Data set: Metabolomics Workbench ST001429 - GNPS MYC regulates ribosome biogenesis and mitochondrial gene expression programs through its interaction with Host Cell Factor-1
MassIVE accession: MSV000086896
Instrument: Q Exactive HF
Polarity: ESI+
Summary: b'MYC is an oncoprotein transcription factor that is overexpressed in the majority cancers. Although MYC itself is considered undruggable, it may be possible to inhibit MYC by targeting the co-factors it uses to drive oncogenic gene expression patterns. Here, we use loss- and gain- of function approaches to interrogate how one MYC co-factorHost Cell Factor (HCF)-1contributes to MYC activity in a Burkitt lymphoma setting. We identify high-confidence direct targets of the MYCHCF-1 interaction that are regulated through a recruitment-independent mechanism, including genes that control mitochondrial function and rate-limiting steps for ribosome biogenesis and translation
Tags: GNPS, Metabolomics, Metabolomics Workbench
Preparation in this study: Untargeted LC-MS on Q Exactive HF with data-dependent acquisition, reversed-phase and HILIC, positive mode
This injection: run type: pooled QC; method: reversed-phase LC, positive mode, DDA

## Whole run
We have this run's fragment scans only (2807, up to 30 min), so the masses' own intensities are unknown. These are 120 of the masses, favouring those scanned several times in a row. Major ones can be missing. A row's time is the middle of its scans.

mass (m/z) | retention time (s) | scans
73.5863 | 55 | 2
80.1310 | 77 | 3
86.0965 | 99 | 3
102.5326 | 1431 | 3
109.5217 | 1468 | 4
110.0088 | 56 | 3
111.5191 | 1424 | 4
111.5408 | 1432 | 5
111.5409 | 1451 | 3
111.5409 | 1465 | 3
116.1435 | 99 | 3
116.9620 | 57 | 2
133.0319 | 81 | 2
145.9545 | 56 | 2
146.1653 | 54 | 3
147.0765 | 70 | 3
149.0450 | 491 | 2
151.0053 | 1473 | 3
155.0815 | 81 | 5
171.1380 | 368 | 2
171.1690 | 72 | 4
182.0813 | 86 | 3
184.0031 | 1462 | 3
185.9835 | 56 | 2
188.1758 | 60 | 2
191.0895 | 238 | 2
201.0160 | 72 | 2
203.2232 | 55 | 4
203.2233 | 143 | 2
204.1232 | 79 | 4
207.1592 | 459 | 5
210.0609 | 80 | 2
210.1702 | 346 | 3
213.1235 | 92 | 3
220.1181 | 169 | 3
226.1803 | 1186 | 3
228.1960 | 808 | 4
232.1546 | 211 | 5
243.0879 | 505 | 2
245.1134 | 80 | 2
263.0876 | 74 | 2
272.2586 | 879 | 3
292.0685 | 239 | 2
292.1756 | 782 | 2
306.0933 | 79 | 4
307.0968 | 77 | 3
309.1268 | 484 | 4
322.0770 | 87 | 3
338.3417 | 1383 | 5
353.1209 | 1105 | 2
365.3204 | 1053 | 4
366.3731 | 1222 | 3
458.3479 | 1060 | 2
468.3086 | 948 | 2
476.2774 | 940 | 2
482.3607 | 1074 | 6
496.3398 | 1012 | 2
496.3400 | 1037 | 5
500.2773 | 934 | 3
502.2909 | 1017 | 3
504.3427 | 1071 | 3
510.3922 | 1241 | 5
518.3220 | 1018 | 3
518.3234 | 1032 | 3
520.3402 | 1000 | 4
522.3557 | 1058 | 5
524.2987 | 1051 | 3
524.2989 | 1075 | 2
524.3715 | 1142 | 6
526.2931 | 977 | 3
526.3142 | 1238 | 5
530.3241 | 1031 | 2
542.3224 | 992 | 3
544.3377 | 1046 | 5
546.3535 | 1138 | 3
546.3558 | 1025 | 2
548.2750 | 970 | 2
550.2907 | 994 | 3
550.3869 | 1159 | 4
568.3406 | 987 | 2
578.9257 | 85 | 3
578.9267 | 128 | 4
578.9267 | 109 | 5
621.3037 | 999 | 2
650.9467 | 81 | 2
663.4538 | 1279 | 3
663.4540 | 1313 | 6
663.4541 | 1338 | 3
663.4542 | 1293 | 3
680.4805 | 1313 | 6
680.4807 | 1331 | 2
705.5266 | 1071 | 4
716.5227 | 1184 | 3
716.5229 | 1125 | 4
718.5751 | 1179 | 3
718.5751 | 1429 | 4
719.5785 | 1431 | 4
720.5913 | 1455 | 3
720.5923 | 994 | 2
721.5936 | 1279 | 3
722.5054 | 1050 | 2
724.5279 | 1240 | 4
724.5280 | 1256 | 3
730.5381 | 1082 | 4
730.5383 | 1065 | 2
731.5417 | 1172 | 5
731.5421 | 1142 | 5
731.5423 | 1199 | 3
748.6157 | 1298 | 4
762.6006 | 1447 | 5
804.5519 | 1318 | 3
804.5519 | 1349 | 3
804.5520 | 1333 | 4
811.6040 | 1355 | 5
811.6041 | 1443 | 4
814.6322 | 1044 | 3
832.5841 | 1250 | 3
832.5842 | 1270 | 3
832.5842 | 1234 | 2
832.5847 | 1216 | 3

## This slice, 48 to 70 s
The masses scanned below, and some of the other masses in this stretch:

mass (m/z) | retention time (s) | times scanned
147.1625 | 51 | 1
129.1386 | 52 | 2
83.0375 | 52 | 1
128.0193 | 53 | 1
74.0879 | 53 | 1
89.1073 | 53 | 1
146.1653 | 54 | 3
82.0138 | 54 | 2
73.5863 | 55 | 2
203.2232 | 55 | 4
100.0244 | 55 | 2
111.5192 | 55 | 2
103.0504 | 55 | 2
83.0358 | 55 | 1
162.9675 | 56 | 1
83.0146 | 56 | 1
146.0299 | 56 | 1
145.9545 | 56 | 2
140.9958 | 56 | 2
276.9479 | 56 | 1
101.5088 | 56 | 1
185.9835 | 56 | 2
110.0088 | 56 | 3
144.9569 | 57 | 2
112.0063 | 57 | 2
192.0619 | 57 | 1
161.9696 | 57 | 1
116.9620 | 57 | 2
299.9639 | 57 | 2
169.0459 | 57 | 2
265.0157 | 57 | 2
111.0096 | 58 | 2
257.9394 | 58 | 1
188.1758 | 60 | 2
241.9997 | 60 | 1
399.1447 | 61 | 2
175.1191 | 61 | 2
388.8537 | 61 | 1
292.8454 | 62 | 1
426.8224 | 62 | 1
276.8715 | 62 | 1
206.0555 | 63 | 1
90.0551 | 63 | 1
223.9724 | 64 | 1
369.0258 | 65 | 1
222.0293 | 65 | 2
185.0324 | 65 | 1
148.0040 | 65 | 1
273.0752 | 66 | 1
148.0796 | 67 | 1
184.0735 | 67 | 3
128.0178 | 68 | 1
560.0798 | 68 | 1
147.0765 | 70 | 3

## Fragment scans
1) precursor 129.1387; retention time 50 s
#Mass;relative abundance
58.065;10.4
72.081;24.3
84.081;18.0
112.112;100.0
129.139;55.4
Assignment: The ion is C7H17N2+. (p = 1.00). Likely class: Organonitrogen compounds. Possibly formed in the source.
Annotated peaks:
58.065 = C3H8N+ loss of C4H9N
72.081 = C4H10N+ loss of C3H7N
84.081 = C5H10N+ loss of C2H7N
112.112 = C7H14N+ loss of NH3
129.139 = precursor

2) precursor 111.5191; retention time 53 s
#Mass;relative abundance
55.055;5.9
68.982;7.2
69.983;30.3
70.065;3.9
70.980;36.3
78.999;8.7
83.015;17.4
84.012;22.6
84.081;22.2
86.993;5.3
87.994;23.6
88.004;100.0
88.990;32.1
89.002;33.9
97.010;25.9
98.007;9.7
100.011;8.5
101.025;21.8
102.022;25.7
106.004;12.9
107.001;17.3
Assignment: Unassigned.

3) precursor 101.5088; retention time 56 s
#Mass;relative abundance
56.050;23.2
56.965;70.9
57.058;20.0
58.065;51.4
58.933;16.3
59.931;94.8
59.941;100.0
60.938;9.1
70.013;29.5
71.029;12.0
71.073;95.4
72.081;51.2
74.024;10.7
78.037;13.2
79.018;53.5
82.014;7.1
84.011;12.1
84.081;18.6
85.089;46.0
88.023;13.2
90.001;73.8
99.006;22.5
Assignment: No confident match or formula.

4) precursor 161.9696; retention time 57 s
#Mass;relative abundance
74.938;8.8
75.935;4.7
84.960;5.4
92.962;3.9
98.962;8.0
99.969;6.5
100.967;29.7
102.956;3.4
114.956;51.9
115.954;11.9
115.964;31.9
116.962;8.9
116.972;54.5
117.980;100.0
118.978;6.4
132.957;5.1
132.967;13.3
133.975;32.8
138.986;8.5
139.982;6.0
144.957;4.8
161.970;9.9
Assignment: Reads as inorganic or metal-containing ion. (p = 0.80)

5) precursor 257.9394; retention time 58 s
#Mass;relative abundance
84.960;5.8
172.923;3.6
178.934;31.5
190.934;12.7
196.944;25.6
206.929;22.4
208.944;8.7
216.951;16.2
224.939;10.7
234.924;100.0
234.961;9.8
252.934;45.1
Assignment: Reads as inorganic or metal-containing ion. (p = 0.80)

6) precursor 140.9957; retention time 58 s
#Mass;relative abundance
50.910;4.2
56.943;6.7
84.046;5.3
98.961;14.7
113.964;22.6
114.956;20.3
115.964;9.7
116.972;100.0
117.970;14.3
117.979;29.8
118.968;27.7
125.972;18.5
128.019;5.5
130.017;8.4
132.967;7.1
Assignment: Reads as inorganic or metal-containing ion. (p = 0.80)

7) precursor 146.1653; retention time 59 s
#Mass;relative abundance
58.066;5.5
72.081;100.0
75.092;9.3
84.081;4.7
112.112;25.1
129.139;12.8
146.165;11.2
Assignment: [M+H]+ of spermidine (C7H19N3); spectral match. NCCCCNCCCN. (Organic nitrogen compounds > Organonitrogen compounds).
Annotated peaks:
58.066 = C3H8N+ loss of C4H12N2
72.081 = C4H10N+ loss of C3H10N2
75.092 = C3H11N2+ loss of C4H9N
129.139 = C7H17N2+ loss of NH3
146.165 = precursor

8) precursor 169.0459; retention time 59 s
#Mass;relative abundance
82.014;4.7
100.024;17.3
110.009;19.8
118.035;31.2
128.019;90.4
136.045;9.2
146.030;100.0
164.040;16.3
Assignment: Probably not a sample metabolite as such: magnesium adduct ion, MgC5H9N2O3+. (p = 0.93)

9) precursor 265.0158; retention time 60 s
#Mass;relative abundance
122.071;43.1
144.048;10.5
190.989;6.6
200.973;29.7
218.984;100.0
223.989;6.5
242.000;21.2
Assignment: Reads as metal adduct ion. (p = 0.66)

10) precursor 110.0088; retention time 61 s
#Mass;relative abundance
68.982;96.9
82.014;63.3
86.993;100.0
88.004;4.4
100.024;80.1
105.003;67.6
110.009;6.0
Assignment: Probably not a sample metabolite as such: magnesium adduct ion, MgC3H4NO2+. (p = 0.97)

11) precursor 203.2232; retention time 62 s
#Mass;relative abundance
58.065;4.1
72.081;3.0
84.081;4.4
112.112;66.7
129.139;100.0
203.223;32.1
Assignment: [M+H]+, C10H26N4, NCCCNCCCCNCCCN, Spermine [level 2]. (Organic nitrogen compounds / Organonitrogen compounds).
Annotated peaks:
58.065 = C3H8N+ loss of C7H19N3
72.081 = C4H10N+ loss of C6H17N3
84.081 = C5H10N+
129.139 = C7H17N2+ loss of C3H10N2
203.223 = precursor

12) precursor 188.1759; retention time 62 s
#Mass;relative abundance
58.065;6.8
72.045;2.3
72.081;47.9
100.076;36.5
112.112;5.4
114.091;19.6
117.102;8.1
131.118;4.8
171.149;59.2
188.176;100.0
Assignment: Best structure, with high confidence: N8-Acetylspermidine, CC(=O)NCCCCNCCCN (C9H21N3O, [M+H]+). (p = 0.96). Likely class: Carboximidic acids and derivatives.
Possible structures for C9H21N3O [M+H]+ (probability):
N8-Acetylspermidine, CC(=O)NCCCCNCCCN, p=0.96
none of these, p=0.04
Annotated peaks:
58.065 = C3H8N+ loss of C6H14N2O
72.081 = C4H10N+ loss of C5H12N2O
100.076 = C5H10NO+ loss of C4H12N2
112.112 = C7H14N+ loss of C2H8N2O
114.091 = C6H12NO+ loss of C3H10N2
117.102 = C5H13N2O+ loss of C4H9N
131.118 = C6H15N2O+ loss of C3H7N
171.149 = C9H19N2O+ loss of NH3
188.176 = precursor

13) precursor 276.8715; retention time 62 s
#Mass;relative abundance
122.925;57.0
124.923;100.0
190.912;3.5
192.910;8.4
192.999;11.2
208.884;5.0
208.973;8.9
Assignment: Reads as inorganic or metal-containing ion. (p = 0.80)

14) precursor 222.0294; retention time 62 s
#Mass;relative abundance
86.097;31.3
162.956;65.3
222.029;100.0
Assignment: Best structure, with high confidence: Phosphocholine, C[N+](C)(C)CCOP(=O)([O-])O (C5H14NO4P, [M+K]+). (p = 0.92).
Possible structures for C5H14NO4P [M+K]+ (probability):
Phosphocholine, C[N+](C)(C)CCOP(=O)([O-])O, p=0.92
none of these, p=0.08
Annotated peaks:
86.097 = C5H12N+ loss of H2KO4P
162.956 = C2H5KO4P+ loss of C3H9N
222.029 = precursor

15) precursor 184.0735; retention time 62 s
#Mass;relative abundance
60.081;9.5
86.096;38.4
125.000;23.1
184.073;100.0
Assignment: Putatively Phosphocholine (C5H15NO4P, [M]+): P(=O)(O)(O)OCC[N+](C)(C)C. Belongs to Organic nitrogen compounds / Organonitrogen compounds.
Annotated peaks:
60.081 = C3H10N+ protonated trimethylamine
86.096 = C5H12N+ loss of H3PO4
125.000 = C2H6O4P+ loss of C3H9N
184.073 = precursor

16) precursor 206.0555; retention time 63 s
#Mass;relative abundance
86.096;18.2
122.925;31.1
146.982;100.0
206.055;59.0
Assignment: Elutes with scan 14, and together they fit one molecule, C5H14NO4P, as [M+K]+ there and [M+Na]+ here. [M+Na]+ of C5H14NO4P, probably Phosphocholine, C[N+](C)(C)CCOP(=O)([O-])O. (p = 0.86). Likely class: Organic phosphoric acids and derivatives.
Possible structures for C5H14NO4P [M+Na]+ (probability):
Phosphocholine, C[N+](C)(C)CCOP(=O)([O-])O, p=0.86
none of these, p=0.14
Annotated peaks:
86.096 = C5H12N+ loss of H2NaO4P
146.982 = C2H5NaO4P+ loss of C3H9N
206.055 = precursor

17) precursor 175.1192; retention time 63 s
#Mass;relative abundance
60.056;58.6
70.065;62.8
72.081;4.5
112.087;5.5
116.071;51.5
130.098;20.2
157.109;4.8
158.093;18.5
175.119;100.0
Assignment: Arginine, C6H14N4O2, [M+H]+, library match (level 2). SMILES C(=O)(O)C(N)CCCNC(=N)N A positional isomer or stereoisomer could give the same spectrum. Compound class: Organic acids and derivatives > Carboxylic acids and derivatives.
Annotated peaks:
70.065 = C4H8N+ loss of C2H7N3O2
72.081 = C4H10N+ loss of C2H5N3O2
112.087 = C5H10N3+ loss of CH5NO2
116.071 = C5H10NO2+ loss of CH5N3
130.098 = C5H12N3O+ loss of CH3NO
157.109 = C6H13N4O+ loss of H2O
158.093 = C6H12N3O2+ loss of NH3
175.119 = precursor

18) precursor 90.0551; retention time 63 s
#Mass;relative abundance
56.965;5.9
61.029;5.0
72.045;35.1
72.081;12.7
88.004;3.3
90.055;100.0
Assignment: Likely formula C3H7NO2 ([M+H]+, ion C3H8NO2+). (p = 0.74).
Possible structures for C3H7NO2 [M+H]+ (probability):
Alanine, CC(N)C(=O)O, p=0.17
1-amino-1-hydroxypropan-2-one, CC(=O)C(N)O, p=0.06
Lactamide, CC(O)C(N)=O, p=0.03
none of these, p=0.74
Annotated peaks:
61.029 = C2H5O2+ loss of CH3N
72.045 = C3H6NO+ loss of H2O
90.055 = precursor

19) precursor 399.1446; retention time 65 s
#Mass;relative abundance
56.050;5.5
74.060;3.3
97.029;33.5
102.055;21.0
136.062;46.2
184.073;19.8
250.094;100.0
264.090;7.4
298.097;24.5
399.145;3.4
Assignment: Level 2: S-adenosyl-L-methionine | C15H22N6O5S | [M+H]+ | n1cnc2c(ncn2C2OC(C[S+](C)CCC(N)C(=O)[O-])C(O)C2O)c1N. Compound class: 5-deoxyribonucleosides.
Annotated peaks:
56.050 = C3H6N+
74.060 = C3H8NO+
97.029 = C5H5O2+
102.055 = C4H8NO2+
136.062 = C5H6N5+ protonated adenine
250.094 = C10H12N5O3+ loss of C5H11NO2S
264.090 = C10H18NO5S+ loss of C5H5N5
298.097 = C11H16N5O3S+ loss of C4H7NO2
399.145 = precursor

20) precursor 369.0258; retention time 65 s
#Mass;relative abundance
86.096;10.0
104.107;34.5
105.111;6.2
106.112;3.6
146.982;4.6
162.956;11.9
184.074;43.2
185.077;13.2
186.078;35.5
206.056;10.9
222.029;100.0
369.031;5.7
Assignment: Low-mass fragments fit 104.107 C5H14NO+, 86.096 C5H12N+.

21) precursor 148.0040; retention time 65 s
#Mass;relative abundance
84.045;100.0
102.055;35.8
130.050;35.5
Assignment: The ion is C2H7NNaO3S+. Another ion of the same compound would help confirm this. Some main peaks are unassigned, so the spectrum may be mixed.

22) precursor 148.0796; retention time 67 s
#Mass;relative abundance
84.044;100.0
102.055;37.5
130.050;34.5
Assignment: [M+H]+ of C5H10N2O3, probably Glutamine, NC(=O)CCC(N)C(=O)O. (p = 0.85) Likely class: Carboxylic acids and derivatives. What was isolated is the M+1 isotope of that ion.

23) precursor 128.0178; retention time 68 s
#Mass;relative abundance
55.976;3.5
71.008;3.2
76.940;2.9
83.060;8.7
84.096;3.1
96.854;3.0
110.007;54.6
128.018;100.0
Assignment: Mass differences fit H2O to 110.007.

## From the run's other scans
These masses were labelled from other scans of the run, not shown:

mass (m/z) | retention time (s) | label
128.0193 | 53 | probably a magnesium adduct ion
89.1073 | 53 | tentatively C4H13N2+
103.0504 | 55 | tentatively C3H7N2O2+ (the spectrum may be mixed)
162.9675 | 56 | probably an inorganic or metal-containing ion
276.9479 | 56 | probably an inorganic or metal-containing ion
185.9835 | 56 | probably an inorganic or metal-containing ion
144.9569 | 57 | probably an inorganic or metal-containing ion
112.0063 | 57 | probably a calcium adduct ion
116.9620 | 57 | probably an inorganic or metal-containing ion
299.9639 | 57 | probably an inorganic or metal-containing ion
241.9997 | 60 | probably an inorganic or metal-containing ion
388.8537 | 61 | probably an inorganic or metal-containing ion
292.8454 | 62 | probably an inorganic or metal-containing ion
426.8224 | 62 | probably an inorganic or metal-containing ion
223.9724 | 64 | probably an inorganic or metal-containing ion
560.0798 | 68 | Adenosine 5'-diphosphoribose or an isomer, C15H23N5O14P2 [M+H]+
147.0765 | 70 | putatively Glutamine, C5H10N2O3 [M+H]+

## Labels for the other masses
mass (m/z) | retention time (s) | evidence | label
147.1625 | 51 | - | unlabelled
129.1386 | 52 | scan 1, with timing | probably [M+H-NH3]+ of the molecule that gives 146.1653 (putatively spermidine)
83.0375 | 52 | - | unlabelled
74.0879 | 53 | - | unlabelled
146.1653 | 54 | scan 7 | putatively spermidine, C7H19N3 [M+H]+
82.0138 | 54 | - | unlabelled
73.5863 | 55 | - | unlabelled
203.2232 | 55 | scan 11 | putatively Spermine, C10H26N4 [M+H]+
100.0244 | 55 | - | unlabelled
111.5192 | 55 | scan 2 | unlabelled
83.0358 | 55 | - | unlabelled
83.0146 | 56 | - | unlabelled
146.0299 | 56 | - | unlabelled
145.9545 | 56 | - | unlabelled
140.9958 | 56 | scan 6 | probably an inorganic or metal-containing ion
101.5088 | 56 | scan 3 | unlabelled
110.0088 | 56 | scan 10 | probably a magnesium adduct ion
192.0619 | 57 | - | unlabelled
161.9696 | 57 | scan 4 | probably an inorganic or metal-containing ion
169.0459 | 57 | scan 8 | probably a magnesium adduct ion
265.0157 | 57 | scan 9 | probably a metal adduct ion
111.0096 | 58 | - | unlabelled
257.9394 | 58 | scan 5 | probably an inorganic or metal-containing ion
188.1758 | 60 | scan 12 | N8-Acetylspermidine, C9H21N3O [M+H]+
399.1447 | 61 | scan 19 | putatively S-adenosyl-L-methionine, C15H22N6O5S [M+H]+
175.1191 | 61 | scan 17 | putatively Arginine, C6H14N4O2 [M+H]+
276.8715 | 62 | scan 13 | probably an inorganic or metal-containing ion
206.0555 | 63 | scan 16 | likely Phosphocholine, C5H14NO4P [M+Na]+
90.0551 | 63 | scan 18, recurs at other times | probably C3H7NO2 [M+H]+ (perhaps background, or a peak's tail)
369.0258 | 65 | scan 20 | unlabelled
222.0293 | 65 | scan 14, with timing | probably [M+K]+ of the molecule that gives 206.0555 (likely Phosphocholine)
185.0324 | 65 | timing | probably [M+K]+ of the molecule that gives 147.0765 (putatively Glutamine)
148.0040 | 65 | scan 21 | probably C2H7NNaO3S+ (the spectrum may be mixed)
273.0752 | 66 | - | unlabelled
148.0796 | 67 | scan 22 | perhaps an isotope peak of C5H11N2O3+
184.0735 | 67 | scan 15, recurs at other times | putatively Phosphocholine, C5H15NO4P [M]+ (perhaps background, or a peak's tail)
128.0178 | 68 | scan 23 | unlabelled

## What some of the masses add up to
- At 54 s, 2 masses probably come from one molecule, putatively spermidine (C7H19N3): 146.1653 [M+H]+ and 129.1386 [M+H-NH3]+.
- At 63 s, 2 masses probably come from one molecule, likely Phosphocholine (C5H14NO4P): 206.0555 [M+Na]+ and 222.0293 [M+K]+.
- At 70 s, 2 masses probably come from one molecule, putatively Glutamine (C5H10N2O3): 147.0765 [M+H]+ and 185.0324 [M+K]+.